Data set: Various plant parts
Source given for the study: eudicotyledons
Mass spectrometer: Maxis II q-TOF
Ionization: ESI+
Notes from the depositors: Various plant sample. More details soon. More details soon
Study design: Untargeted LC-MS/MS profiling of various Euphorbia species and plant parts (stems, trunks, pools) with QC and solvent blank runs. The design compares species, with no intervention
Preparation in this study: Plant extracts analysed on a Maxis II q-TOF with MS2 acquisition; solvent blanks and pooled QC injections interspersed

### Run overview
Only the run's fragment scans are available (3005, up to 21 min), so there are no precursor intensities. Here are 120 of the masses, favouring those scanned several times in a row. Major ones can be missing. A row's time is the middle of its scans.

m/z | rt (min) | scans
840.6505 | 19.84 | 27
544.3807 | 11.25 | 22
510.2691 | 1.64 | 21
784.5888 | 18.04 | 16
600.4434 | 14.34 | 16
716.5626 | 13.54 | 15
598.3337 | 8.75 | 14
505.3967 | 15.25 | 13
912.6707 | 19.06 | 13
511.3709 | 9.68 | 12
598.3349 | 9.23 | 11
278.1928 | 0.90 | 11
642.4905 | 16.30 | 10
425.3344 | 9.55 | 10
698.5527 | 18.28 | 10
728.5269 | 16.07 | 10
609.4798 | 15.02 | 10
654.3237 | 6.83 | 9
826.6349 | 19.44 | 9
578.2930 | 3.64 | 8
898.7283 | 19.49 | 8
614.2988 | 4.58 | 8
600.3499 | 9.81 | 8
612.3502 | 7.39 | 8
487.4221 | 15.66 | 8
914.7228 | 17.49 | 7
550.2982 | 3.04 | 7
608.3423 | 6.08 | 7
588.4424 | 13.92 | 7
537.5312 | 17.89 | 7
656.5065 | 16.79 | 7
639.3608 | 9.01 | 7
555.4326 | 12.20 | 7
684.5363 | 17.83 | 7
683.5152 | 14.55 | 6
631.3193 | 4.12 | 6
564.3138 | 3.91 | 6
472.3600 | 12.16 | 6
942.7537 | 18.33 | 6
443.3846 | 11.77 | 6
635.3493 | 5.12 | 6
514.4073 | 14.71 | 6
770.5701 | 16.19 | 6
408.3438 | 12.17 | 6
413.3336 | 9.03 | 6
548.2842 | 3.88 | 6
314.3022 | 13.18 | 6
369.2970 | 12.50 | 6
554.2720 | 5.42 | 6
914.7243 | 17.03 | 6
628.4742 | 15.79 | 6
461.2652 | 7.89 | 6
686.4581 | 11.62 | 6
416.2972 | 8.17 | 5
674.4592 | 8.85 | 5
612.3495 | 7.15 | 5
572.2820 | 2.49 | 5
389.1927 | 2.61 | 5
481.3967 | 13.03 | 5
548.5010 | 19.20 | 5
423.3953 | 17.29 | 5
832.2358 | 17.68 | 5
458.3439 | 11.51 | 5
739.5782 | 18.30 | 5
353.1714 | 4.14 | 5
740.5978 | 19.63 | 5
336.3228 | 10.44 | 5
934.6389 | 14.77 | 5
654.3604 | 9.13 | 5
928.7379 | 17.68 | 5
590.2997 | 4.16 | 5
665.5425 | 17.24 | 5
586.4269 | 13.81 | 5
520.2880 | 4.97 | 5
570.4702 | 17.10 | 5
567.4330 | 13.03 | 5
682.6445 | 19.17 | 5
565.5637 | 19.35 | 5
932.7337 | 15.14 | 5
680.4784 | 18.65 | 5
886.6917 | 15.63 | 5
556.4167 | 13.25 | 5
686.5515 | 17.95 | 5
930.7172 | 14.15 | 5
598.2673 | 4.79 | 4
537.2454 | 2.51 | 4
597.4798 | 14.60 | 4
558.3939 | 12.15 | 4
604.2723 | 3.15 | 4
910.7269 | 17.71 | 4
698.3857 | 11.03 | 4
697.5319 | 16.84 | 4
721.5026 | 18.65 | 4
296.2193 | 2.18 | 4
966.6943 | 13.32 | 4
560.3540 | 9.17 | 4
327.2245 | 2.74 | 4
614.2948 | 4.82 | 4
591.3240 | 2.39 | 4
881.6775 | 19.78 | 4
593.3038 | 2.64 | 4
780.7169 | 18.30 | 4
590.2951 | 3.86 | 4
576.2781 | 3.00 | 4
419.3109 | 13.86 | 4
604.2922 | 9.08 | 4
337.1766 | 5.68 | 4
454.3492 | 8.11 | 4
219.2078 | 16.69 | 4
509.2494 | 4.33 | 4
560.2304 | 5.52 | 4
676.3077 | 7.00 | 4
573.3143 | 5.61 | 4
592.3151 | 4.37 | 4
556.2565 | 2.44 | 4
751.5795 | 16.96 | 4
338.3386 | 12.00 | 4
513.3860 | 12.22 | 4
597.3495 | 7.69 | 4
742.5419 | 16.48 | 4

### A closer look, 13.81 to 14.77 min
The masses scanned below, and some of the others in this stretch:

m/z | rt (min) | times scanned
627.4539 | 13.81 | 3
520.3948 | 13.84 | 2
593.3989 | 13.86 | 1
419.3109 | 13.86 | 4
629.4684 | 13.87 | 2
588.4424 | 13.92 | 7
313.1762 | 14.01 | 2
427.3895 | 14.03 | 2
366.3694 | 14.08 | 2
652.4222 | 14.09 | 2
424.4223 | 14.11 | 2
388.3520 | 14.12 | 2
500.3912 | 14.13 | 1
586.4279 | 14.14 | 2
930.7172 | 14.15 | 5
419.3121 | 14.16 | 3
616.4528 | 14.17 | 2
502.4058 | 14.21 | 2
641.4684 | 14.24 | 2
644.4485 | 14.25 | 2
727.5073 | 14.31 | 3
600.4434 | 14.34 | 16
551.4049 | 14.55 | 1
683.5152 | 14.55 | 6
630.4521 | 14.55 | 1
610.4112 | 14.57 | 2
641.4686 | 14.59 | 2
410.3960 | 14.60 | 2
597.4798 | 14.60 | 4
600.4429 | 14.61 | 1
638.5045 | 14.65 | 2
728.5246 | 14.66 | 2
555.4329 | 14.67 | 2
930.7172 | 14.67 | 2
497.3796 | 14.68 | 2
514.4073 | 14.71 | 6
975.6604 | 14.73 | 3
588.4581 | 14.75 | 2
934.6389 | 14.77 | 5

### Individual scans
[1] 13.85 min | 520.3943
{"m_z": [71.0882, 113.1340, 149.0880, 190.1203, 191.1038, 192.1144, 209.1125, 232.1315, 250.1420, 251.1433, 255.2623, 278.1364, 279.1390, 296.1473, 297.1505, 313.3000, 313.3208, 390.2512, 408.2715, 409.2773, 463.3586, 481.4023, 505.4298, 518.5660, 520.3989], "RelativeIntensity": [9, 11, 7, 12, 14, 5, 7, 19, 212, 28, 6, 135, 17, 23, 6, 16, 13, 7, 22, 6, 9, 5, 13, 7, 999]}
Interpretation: By mass alone: 113.1340 C8H17+. Candidate ion formulas, none certain: C26H54N3O7+, score 0.09. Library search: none.

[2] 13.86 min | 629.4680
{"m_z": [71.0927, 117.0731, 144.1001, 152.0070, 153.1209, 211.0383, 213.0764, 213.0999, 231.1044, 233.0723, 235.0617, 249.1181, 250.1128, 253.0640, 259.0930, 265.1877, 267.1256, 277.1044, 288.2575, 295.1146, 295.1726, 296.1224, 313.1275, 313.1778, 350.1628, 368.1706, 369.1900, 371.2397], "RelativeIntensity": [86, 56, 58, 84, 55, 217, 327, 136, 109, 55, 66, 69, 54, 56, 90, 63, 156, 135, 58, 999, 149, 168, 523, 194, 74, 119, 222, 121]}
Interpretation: Ion formula probably C38H62NO6+. The selected precursor is its M+1 isotope peak. (p = 0.50)

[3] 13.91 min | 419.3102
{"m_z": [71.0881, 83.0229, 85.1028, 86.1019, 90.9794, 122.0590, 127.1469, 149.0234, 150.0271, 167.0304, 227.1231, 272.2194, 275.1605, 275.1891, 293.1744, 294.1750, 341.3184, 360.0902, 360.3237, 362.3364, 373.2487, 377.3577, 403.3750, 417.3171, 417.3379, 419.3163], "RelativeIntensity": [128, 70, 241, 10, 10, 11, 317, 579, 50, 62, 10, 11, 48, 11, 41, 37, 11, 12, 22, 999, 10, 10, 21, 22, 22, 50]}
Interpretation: The ion is C26H43O4+. This scan alone may not settle the call. (p = 0.97).
Fragment ions: 419.3163 C26H43O4+ precursor; 293.1744 C17H25O4+; 275.1605 C17H23O3+; 149.0234 C8H5O3+; 127.1469 C9H19+; 85.1028 C6H13+

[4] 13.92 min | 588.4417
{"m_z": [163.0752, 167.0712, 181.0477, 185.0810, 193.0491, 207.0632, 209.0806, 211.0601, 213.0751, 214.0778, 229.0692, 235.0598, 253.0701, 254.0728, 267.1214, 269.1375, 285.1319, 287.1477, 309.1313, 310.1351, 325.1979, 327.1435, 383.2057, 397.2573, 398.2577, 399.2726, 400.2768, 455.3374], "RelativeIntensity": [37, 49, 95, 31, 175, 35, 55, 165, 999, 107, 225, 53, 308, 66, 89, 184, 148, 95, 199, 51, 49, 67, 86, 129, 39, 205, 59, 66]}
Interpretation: C32H62NO8+; most likely C32H58O8 as [M+NH4]+. No structure assigned. This scan alone may not settle the call. (p = 0.71).
Fragment ions: 455.3374 C26H47O6+; 399.2726 C22H39O6+; 309.1313 C16H21O6+; 287.1477 C14H23O6+; 285.1319 C14H21O6+; 269.1375 C14H21O5+; 267.1214 C14H19O5+; 253.0701 C12H13O6+; 235.0598 C12H11O5+; 229.0692 C10H13O6+; 213.0751 C10H13O5+; 211.0601 C10H11O5+; 209.0806 C11H13O4+; 193.0491 C10H9O4+; 181.0477 C9H9O4+; 167.0712 C9H11O3+
Chance of each structure for C32H58O8 [M+NH4]+: 0.18 tris(2-ethylhexyl) 2-acetyloxypropane-1,2,3-tricarboxylate, CCCCC(CC)COC(=O)CC(CC(=O)OCC(CC)CCCC)(OC(C)=O)C(=O)OCC(CC)CCCC; 0.82 none of these

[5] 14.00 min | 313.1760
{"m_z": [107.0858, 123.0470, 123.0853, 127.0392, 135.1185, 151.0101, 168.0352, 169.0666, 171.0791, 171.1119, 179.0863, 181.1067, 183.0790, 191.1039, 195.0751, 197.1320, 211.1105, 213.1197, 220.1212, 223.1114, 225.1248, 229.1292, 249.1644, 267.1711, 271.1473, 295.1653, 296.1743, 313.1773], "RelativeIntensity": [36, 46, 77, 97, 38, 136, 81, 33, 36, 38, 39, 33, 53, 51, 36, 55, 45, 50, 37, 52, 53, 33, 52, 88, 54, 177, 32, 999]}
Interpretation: Ion formula probably C20H25O3+. This scan alone may not settle the call.

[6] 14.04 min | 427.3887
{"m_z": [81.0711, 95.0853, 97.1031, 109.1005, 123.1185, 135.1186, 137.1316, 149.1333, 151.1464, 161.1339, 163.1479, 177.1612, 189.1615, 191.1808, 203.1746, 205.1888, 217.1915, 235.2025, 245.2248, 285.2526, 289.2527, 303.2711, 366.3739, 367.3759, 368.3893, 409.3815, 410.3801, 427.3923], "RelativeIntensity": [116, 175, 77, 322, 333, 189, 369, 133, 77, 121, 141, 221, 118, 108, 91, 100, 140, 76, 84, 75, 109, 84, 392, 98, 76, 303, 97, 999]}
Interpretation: The ion is C30H51O+. This scan alone may not settle the call. (p = 0.97).
Fragment ions: 427.3923 C30H51O+ precursor; 409.3815 C30H49+ (loss of H2O); 303.2711 C21H35O+; 289.2527 C20H33O+; 245.2248 C18H29+; 235.2025 C16H27O+; 191.1808 C14H23+; 189.1615 C14H21+; 163.1479 C12H19+; 161.1339 C12H17+; 151.1464 C11H19+; 149.1333 C11H17+; 137.1316 C10H17+; 109.1005 C8H13+; 95.0853 C7H11+; 81.0711 C6H9+

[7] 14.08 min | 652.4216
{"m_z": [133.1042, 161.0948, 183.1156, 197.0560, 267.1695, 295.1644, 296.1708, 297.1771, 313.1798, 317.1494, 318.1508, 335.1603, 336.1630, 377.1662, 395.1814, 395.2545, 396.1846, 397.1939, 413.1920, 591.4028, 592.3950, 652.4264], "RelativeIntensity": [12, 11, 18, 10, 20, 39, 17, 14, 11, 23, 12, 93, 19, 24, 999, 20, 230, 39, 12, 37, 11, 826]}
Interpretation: Candidate ion formulas, none certain: C32H63NO10P+, score 0.16. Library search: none.

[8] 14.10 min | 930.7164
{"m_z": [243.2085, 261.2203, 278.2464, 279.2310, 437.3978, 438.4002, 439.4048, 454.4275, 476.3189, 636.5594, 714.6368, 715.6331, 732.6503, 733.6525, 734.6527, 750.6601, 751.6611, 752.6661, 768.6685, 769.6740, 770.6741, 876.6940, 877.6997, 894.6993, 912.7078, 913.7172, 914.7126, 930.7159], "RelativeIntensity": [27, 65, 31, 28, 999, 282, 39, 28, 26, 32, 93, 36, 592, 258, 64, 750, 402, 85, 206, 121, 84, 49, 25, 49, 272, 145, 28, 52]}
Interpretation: Losses from the precursor: H2O to 912.7078, C6H10O5 to 768.6685. No formula scored well. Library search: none.

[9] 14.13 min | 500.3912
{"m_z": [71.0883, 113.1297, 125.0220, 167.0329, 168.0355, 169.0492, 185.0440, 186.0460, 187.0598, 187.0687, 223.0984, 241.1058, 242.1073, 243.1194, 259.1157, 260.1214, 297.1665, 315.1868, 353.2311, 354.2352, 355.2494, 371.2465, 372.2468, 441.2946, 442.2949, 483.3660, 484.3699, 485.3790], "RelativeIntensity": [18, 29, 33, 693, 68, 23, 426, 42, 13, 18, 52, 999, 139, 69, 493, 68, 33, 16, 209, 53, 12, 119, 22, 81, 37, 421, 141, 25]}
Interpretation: Ion formula probably C28H54NO6+. This scan alone may not settle the call. (p = 0.54).
Fragment ions: 483.3660 C28H51O6+ (loss of NH3); 371.2465 C20H35O6+; 259.1157 C12H19O6+; 243.1194 C12H19O5+; 241.1058 C12H17O5+; 185.0440 C8H9O5+; 167.0329 C8H7O4+

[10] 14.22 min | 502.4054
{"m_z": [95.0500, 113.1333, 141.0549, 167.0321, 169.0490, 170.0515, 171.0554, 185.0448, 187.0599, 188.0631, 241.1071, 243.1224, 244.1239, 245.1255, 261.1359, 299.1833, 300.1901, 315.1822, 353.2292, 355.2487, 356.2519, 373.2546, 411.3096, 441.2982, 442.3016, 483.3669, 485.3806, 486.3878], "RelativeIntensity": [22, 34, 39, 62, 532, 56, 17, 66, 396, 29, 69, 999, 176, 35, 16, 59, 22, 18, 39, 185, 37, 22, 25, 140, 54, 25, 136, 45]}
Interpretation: Ion formula probably C28H56NO6+.
Fragment ions: 485.3806 C28H53O6+ (loss of NH3); 243.1224 C12H19O5+; 241.1071 C12H17O5+; 187.0599 C8H11O5+; 185.0448 C8H9O5+; 169.0490 C8H9O4+; 167.0321 C8H7O4+

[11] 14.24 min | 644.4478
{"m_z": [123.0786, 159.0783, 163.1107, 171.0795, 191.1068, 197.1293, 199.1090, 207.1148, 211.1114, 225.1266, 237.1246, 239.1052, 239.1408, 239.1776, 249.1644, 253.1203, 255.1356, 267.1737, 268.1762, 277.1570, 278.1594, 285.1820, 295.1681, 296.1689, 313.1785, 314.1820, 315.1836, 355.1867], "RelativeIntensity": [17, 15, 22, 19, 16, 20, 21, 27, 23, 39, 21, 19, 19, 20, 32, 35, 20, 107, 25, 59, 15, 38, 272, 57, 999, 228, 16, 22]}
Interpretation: C38H62NO7+; most likely C38H58O7 as [M+NH4]+. No structure assigned. (p = 0.93).
Fragment ions: 313.1785 C20H25O3+; 295.1681 C20H23O2+; 277.1570 C20H21O+; 267.1737 C19H23O+

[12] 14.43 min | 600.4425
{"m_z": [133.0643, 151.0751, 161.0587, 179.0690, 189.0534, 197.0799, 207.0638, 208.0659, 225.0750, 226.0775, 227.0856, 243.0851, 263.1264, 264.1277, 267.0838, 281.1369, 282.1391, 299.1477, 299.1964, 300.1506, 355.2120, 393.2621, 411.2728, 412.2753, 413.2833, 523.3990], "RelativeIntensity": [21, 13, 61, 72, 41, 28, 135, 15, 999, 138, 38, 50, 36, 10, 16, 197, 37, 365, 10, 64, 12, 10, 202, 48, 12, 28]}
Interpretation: Ion formula probably C33H62NO8+. (p = 0.66).
Fragment ions: 411.2728 C23H39O6+; 299.1477 C15H23O6+; 281.1369 C15H21O5+; 243.0851 C11H15O6+; 225.0750 C11H13O5+; 207.0638 C11H11O4+; 189.0534 C11H9O3+; 179.0690 C10H11O3+; 161.0587 C10H9O2+

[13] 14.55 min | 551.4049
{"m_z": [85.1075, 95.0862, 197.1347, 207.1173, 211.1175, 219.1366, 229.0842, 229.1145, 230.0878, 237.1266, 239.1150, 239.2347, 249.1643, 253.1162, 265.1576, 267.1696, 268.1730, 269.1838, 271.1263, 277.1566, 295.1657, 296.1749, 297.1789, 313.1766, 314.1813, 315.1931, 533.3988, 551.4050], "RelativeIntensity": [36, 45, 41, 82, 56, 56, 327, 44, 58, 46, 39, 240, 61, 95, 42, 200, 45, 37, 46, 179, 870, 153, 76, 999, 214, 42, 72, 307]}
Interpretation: Ion formula probably C36H55O4+. (p = 0.84).
Fragment ions: 551.4050 C36H55O4+ precursor; 533.3988 C36H53O3+ (loss of H2O); 315.1931 C20H27O3+; 313.1766 C20H25O3+; 295.1657 C20H23O2+; 277.1566 C20H21O+; 265.1576 C19H21O+; 249.1643 C19H21+; 239.2347 C16H31O+; 237.1266 C17H17O+; 229.0842 C14H13O3+; 219.1366 C14H19O2+; 207.1173 C16H15+; 95.0862 C7H11+

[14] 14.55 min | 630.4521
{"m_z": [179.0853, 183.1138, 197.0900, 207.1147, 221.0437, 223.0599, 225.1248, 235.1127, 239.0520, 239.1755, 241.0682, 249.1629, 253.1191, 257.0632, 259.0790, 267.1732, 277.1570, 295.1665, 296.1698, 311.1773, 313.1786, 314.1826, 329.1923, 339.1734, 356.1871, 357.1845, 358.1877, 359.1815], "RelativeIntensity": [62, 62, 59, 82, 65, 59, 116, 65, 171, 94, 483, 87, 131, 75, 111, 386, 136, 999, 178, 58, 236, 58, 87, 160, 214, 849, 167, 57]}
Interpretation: Candidate ion formulas, none certain: C33H64N3O6S+, score 0.12. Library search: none.

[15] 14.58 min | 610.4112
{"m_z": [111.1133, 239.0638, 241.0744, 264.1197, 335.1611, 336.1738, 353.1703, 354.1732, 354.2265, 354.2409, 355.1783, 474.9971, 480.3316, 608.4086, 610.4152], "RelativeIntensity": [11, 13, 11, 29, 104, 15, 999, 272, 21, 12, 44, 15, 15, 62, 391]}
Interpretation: Candidate ion formulas, none certain: C37H56NO6+, score 0.20; C30H61NO9P+, score 0.12. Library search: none.

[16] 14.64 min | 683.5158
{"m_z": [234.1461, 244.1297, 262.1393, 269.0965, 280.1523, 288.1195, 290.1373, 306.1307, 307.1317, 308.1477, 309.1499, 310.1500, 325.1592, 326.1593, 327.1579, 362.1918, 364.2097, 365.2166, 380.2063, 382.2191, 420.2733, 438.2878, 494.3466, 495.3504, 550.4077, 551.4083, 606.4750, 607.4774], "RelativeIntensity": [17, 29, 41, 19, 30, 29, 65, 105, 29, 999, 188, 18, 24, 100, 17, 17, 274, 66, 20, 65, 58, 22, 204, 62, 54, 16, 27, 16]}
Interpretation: Ion formula probably C38H71N2O8+. This ion alone may not settle the call. (p = 0.52).
Fragment ions: 550.4077 C32H56NO6+; 494.3466 C28H48NO6+; 382.2191 C20H32NO6+; 365.2166 C17H33O8+; 364.2097 C20H30NO5+; 326.1593 C16H24NO6+; 308.1477 C16H22NO5+; 290.1373 C16H20NO4+

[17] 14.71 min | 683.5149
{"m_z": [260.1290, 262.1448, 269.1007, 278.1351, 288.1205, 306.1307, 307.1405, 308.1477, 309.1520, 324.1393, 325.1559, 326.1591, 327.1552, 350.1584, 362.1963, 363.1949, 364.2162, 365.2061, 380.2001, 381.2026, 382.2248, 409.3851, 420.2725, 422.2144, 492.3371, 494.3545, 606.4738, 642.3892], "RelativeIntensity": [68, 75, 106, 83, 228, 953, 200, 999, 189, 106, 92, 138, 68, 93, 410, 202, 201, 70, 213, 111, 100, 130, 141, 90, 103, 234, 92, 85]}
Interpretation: Ion formula probably C38H71N2O8+. This ion alone may not settle the call. (p = 0.64).
Fragment ions: 606.4738 C36H64NO6+ (loss of C2H7NO2); 382.2248 C20H32NO6+; 362.1963 C20H28NO5+; 350.1584 C18H24NO6+; 326.1591 C16H24NO6+; 308.1477 C16H22NO5+; 288.1205 C16H18NO4+; 269.1007 C13H17O6+; 262.1448 C15H20NO3+; 260.1290 C15H18NO3+

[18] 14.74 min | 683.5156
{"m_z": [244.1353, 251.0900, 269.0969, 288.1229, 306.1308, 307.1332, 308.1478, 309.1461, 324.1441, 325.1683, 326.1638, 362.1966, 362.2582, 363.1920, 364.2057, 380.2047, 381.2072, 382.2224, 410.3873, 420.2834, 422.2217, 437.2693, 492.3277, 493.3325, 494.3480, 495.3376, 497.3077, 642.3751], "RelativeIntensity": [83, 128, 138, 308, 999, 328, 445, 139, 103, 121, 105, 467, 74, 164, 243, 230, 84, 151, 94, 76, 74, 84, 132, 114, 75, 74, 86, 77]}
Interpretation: Ion formula probably C38H71N2O8+. This ion alone may not settle the call. (p = 0.58).
Fragment ions: 497.3077 C27H45O8+; 495.3376 C27H47N2O6+; 494.3480 C28H48NO6+; 382.2224 C20H32NO6+; 362.1966 C20H28NO5+; 324.1441 C16H22NO6+; 308.1478 C16H22NO5+; 306.1308 C16H20NO5+; 288.1229 C16H18NO4+; 251.0900 C13H15O5+; 244.1353 C15H18NO2+

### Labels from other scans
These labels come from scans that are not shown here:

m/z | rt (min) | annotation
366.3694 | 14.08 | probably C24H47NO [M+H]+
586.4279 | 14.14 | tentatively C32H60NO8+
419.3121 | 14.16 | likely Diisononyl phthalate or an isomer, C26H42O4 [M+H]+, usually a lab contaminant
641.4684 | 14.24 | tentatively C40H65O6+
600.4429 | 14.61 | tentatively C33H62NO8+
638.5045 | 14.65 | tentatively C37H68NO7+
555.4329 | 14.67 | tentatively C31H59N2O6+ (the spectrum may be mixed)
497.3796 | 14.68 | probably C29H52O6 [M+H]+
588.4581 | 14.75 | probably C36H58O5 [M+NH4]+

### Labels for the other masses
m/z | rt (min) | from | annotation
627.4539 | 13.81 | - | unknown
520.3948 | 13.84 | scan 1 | unknown
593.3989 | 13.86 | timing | probably [M+Na]+ of the molecule that gives 588.4424 (C32H58O8)
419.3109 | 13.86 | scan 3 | probably C26H43O4+
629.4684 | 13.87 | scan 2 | perhaps an isotope peak of C38H62NO6+
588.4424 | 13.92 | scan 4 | probably C32H58O8 [M+NH4]+
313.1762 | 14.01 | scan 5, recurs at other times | tentatively C20H25O3+ (perhaps background, or a peak's tail)
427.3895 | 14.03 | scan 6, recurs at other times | probably C30H51O+ (perhaps background, or a peak's tail)
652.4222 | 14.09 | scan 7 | unknown
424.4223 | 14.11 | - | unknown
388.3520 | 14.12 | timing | probably [M+Na]+ of the molecule that gives 366.3694 (C24H47NO)
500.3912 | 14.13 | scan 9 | tentatively C28H54NO6+
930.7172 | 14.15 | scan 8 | unknown
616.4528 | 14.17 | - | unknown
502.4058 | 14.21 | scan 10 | tentatively C28H56NO6+
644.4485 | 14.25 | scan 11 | probably C38H58O7 [M+NH4]+
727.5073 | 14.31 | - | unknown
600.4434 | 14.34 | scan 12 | tentatively C33H62NO8+
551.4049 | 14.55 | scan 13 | tentatively C36H55O4+
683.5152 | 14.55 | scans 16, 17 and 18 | tentatively C38H71N2O8+
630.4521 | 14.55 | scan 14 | unknown
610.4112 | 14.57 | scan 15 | unknown
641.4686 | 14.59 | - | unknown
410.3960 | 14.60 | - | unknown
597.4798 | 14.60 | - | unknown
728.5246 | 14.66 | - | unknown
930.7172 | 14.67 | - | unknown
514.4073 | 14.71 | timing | probably [M+NH4]+ of the molecule that gives 497.3796 (C29H52O6)
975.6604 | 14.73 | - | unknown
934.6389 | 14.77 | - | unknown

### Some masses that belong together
- At 13.92 min, 2 masses probably come from one molecule, C32H58O8: 588.4424 [M+NH4]+ and 593.3989 [M+Na]+.
- At 14.08 min, 2 masses probably come from one molecule, C24H47NO: 366.3694 [M+H]+ and 388.3520 [M+Na]+.
- At 14.68 min, 2 masses probably come from one molecule, C29H52O6: 497.3796 [M+H]+ and 514.4073 [M+NH4]+.